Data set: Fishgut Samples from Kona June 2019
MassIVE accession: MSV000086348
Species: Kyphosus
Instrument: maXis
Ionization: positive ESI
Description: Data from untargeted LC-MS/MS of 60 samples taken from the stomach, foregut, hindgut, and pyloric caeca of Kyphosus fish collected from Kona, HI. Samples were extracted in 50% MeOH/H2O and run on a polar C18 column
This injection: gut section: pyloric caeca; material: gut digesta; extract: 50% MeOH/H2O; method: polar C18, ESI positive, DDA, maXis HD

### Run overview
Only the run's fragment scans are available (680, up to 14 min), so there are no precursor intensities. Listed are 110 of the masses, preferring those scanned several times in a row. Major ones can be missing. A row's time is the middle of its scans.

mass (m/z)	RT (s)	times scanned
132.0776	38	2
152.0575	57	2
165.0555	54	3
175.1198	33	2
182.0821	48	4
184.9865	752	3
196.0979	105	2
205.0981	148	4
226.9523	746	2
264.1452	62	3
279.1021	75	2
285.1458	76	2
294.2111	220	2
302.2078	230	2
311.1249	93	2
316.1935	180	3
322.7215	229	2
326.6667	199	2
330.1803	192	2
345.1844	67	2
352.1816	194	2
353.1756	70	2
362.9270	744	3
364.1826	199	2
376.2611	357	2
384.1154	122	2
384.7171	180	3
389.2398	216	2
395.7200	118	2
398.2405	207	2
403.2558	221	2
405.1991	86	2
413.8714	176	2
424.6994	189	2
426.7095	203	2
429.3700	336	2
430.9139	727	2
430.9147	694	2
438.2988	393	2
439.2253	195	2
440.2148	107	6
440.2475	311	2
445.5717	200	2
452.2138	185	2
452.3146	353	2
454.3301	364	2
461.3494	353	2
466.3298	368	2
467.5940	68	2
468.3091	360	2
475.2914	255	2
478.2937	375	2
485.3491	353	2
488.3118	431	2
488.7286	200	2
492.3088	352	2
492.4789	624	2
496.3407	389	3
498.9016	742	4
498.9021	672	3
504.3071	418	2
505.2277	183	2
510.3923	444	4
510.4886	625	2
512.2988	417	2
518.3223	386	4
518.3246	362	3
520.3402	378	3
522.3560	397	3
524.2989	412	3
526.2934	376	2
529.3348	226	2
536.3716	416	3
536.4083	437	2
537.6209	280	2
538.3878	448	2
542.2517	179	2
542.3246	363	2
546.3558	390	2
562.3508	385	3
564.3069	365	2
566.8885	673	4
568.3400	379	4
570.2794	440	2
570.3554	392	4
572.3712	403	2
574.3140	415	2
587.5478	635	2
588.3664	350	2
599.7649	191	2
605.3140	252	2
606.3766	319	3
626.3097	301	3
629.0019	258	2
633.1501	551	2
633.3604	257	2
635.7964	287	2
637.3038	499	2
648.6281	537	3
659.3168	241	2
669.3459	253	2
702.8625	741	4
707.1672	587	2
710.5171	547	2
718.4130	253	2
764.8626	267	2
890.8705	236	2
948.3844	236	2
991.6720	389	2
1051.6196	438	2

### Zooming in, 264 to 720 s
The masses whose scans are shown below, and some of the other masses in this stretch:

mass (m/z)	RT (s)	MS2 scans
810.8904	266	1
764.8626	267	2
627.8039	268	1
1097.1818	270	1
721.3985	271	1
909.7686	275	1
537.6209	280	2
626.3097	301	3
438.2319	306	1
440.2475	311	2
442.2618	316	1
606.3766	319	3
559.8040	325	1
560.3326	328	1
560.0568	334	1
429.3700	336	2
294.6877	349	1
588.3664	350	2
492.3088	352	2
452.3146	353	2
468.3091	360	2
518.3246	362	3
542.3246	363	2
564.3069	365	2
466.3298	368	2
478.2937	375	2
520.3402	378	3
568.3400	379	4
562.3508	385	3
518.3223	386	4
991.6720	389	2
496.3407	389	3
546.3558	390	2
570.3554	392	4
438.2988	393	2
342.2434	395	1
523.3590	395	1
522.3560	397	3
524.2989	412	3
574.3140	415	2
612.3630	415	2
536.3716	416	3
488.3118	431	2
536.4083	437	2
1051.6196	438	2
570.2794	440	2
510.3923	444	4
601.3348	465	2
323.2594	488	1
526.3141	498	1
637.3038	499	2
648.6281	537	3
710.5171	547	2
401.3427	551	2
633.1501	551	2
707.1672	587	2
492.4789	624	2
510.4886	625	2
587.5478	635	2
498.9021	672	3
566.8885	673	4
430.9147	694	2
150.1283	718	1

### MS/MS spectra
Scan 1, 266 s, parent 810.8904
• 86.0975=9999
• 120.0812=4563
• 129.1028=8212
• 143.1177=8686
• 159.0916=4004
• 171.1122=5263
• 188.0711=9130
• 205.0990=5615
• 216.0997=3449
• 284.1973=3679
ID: Low-mass fragments fit 86.0975 C5H12N+. Often a marker: 86.0975 (leucine or isoleucine immonium); isomers are possible. No formula scored well. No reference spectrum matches.

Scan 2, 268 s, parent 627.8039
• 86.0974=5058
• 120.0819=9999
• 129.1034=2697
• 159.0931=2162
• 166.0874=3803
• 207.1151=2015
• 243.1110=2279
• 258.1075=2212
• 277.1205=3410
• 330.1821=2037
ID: Low-mass fragments fit 86.0974 C5H12N+. Often a marker: 86.0974 (leucine or isoleucine immonium); isomers are possible. No formula scored well. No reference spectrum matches.

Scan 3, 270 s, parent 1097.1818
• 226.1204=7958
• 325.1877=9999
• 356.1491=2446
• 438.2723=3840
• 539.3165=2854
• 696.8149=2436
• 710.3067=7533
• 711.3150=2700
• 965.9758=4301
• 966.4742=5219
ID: No formula scored well. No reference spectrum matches.

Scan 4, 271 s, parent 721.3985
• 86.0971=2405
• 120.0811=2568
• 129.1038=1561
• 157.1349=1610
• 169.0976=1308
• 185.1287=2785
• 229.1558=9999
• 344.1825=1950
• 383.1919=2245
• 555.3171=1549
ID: Low-mass fragments fit 157.1349 C8H17N2O+, 86.0971 C5H12N+. Often a marker: 86.0971 (leucine or isoleucine immonium); isomers are possible. No formula scored well. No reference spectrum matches.

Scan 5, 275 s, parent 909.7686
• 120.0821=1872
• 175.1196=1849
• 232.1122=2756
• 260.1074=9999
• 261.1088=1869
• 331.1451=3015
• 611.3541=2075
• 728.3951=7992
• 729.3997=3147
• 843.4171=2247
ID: No formula scored well. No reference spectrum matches.

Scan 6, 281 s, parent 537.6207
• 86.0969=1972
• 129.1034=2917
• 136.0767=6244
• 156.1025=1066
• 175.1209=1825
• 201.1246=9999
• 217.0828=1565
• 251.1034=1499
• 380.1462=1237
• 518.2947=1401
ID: Low-mass fragments fit 86.0969 C5H12N+. No formula scored well. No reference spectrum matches.

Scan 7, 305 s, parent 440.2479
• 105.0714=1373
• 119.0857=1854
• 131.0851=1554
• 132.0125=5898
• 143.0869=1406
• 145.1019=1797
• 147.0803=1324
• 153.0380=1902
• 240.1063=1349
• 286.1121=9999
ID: Peaks explained: 286.1121 C13H20NO4S+, 153.0380 C8H9OS+, 132.0125 C4H6NO2S+. Ion C23H38NO5S+, likely [M+H]+ of C23H37NO5S; structure open. Estimated probability 0.87.
Ranked candidates:
- LTE4, CCCCCC=CCC=CC=CC=CC(SCC(N)C(=O)O)C(O)CCCC(=O)O as [M+H]+ (0.06)
- 14,15-LTE4 (LMFA03020033), CCCCCC(O)C(C=CC=CC=CCC=CCCCC(=O)O)SCC(N)C(=O)O as [M+H]+ (0.05)
- eLTB3, CCCCCC=CCC(O)CC=CC=CC(SCC(N)C(=O)O)C(O)CCCC(=O)O as [M+H-H2O]+ (0.03)
- other (0.86)

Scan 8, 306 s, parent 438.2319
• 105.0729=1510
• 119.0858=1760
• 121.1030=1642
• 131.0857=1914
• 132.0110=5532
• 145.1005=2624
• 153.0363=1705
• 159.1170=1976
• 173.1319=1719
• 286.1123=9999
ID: Assigned ions: 286.1123 C13H20NO4S+, 159.1170 C12H15+. Tentative composition C23H36NO5S+. Estimated probability 0.53.

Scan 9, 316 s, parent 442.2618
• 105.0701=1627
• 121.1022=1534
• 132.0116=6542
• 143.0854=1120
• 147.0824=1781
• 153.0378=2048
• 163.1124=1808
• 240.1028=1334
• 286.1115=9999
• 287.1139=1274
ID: Low-mass fragments fit 121.1022 C9H13+, 105.0701 C8H9+. Tentative formulas, best first: C23H40NO5S+, score 0.30. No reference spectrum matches.

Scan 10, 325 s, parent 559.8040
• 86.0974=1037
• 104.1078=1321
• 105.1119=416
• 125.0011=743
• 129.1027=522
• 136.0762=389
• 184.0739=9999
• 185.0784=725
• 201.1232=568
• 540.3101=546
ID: Low-mass fragments fit 104.1078 C5H14NO+, 86.0974 C5H12N+. No formula scored well. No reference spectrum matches.

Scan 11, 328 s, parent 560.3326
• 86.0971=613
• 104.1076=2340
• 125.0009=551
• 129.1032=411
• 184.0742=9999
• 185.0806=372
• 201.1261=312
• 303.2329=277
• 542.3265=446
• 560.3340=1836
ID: Fragments: 184.0742 C5H15NO4P+, 104.1076 C5H14NO+. Ion C28H51NO8P+, likely [M+H]+ of C28H50NO8P; structure open. Estimated probability 0.95. Class: Glycerophospholipids.

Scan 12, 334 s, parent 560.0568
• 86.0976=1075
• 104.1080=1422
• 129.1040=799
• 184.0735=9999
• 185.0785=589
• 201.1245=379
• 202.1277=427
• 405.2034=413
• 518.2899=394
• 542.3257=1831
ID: Low-mass fragments fit 104.1080 C5H14NO+, 86.0976 C5H12N+. No formula scored well. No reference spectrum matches.

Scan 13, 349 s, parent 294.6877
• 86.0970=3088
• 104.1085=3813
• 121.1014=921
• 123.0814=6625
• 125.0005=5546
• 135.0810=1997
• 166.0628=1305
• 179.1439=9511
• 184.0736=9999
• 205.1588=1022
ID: Low-mass fragments fit 86.0970 C5H12N+. No formula scored well. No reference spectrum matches.

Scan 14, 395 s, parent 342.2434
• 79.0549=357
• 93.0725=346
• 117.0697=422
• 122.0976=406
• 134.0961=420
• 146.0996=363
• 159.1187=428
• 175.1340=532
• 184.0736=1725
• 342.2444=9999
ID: Low-mass fragments fit 159.1187 C12H15+, 122.0976 C8H12N+, 79.0549 C6H7+. No formula scored well. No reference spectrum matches.

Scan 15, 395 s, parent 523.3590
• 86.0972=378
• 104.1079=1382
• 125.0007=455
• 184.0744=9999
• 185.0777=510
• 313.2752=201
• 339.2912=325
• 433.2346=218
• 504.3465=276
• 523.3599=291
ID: Ion formula C26H53NO7P+; adduct and structure open. Estimated probability 0.98. Class: Glycerophospholipids. What was isolated is the M+1 isotope of that ion.

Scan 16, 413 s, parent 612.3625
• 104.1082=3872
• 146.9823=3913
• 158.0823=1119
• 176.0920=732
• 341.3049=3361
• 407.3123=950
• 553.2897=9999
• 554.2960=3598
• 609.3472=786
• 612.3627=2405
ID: Precursor loses C3H9N to 553.2897. Peaks explained: 158.0823 C7H12NO3+, 146.9823 C2H5NaO4P+, 104.1082 C5H14NO+. Ion formula C30H56NNaO8P+; adduct and structure open.

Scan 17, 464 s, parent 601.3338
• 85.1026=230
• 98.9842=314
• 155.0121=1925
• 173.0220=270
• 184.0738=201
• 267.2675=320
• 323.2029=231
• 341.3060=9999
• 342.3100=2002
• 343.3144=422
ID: Assigned ions: 341.3060 C21H41O3+, 155.0121 C3H8O5P+. Likely the lipid LPI 18:0 (C27H53O12P, [M+H]+). Estimated probability 0.78.

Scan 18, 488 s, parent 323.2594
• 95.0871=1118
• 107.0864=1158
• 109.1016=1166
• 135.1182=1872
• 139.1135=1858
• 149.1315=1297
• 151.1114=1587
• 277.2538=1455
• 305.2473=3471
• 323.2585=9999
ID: Precursor loses CH2O2 to 277.2538. Ion C20H35O3+, likely [M+H]+ of C20H34O3; structure open. Estimated probability 0.97.
Ranked candidates for C20H34O3 [M+H]+:
- CCCc1oc(CCCCCCCCCCC(=O)O)c(C)c1C (0.47)
- CC1=C(CCC(C)CCCC(C)CC(=O)O)C(C)(C)CCC1=O (0.04)
- other (0.49)

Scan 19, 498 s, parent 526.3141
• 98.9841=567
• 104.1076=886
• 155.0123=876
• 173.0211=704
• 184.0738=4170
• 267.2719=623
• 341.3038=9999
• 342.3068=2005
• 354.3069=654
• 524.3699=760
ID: Ion formula C24H49NO9P+; adduct and structure open.

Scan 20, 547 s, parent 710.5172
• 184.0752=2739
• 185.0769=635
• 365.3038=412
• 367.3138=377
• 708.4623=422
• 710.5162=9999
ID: Level 3: PC O-32:5 | C40H72NO7P | [M+H]+.

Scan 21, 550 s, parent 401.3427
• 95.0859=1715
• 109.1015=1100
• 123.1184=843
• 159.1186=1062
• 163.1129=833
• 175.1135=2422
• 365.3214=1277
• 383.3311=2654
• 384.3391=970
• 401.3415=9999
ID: Ion C27H45O2+, likely [M+H]+ of C27H44O2; structure open. Estimated probability 0.93. Class: Steroids and steroid derivatives.

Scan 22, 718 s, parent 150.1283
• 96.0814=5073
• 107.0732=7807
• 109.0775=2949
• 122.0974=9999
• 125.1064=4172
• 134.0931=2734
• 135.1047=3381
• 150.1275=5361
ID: Fragments: 122.0974 C8H12N+, 96.0814 C6H10N+. Ion formula C10H16N+; adduct and structure open. Estimated probability 1.00.

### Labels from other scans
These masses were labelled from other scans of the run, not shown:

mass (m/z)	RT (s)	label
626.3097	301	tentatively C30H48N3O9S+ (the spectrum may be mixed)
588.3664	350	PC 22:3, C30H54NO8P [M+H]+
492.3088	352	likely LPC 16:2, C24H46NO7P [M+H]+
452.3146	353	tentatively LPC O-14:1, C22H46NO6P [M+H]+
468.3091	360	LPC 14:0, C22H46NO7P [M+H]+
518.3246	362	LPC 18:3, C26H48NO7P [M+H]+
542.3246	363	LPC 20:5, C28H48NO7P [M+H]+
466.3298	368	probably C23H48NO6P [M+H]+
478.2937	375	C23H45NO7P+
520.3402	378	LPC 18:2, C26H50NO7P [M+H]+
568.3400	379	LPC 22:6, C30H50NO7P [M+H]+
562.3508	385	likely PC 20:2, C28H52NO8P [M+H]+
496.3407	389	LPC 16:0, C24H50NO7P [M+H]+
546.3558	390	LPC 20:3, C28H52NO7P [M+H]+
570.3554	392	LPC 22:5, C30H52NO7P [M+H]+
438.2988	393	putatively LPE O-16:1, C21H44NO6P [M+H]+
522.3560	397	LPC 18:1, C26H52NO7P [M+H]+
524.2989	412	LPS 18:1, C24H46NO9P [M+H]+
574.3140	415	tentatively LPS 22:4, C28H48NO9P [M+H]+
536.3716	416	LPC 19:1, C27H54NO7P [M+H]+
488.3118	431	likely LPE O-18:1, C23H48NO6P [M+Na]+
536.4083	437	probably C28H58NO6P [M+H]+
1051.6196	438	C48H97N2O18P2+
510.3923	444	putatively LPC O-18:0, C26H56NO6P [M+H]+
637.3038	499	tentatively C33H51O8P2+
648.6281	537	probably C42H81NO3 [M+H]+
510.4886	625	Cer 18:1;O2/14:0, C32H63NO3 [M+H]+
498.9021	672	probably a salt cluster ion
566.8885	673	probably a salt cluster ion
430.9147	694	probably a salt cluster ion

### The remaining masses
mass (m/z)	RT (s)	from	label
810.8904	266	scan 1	not assigned
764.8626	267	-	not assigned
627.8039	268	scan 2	not assigned
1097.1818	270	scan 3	not assigned
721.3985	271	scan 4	not assigned
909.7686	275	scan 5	not assigned
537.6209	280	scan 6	not assigned
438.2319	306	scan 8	tentatively C23H36NO5S+
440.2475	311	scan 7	probably C23H37NO5S [M+H]+
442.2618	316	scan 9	not assigned
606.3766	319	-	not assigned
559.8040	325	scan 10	not assigned
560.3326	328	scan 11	probably C28H50NO8P [M+H]+
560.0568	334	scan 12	not assigned
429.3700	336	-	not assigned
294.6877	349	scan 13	not assigned
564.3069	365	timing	probably [M+Na]+ of the molecule that gives 542.3246 (LPC 20:5)
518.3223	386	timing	probably [M+Na]+ of the molecule that gives 496.3407 (LPC 16:0)
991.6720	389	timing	probably [2M+H]+ of the molecule that gives 496.3407 (LPC 16:0)
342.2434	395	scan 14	not assigned
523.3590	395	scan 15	perhaps an isotope peak of C26H53NO7P+
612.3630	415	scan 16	probably C30H56NNaO8P+
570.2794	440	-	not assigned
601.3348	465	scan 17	likely LPI 18:0, C27H53O12P [M+H]+
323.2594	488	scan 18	probably C20H34O3 [M+H]+
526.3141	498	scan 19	probably C24H49NO9P+
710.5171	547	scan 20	PC O-32:5, C40H72NO7P [M+H]+
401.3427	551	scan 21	probably C27H44O2 [M+H]+
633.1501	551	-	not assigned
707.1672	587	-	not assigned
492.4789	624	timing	probably [M+H-H2O]+ of the molecule that gives 510.4886 (Cer 18:1;O2/14:0)
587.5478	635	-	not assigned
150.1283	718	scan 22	C10H16N+

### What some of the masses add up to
- At 363 s, 2 masses probably come from one molecule, LPC 20:5 (C28H48NO7P): 542.3246 [M+H]+ and 564.3069 [M+Na]+.
- At 389 s, 3 masses probably come from one molecule, LPC 16:0 (C24H50NO7P): 496.3407 [M+H]+, 518.3223 [M+Na]+ and 991.6720 [2M+H]+.
- At 625 s, 2 masses probably come from one molecule, Cer 18:1;O2/14:0 (C32H63NO3): 510.4886 [M+H]+ and 492.4789 [M+H-H2O]+.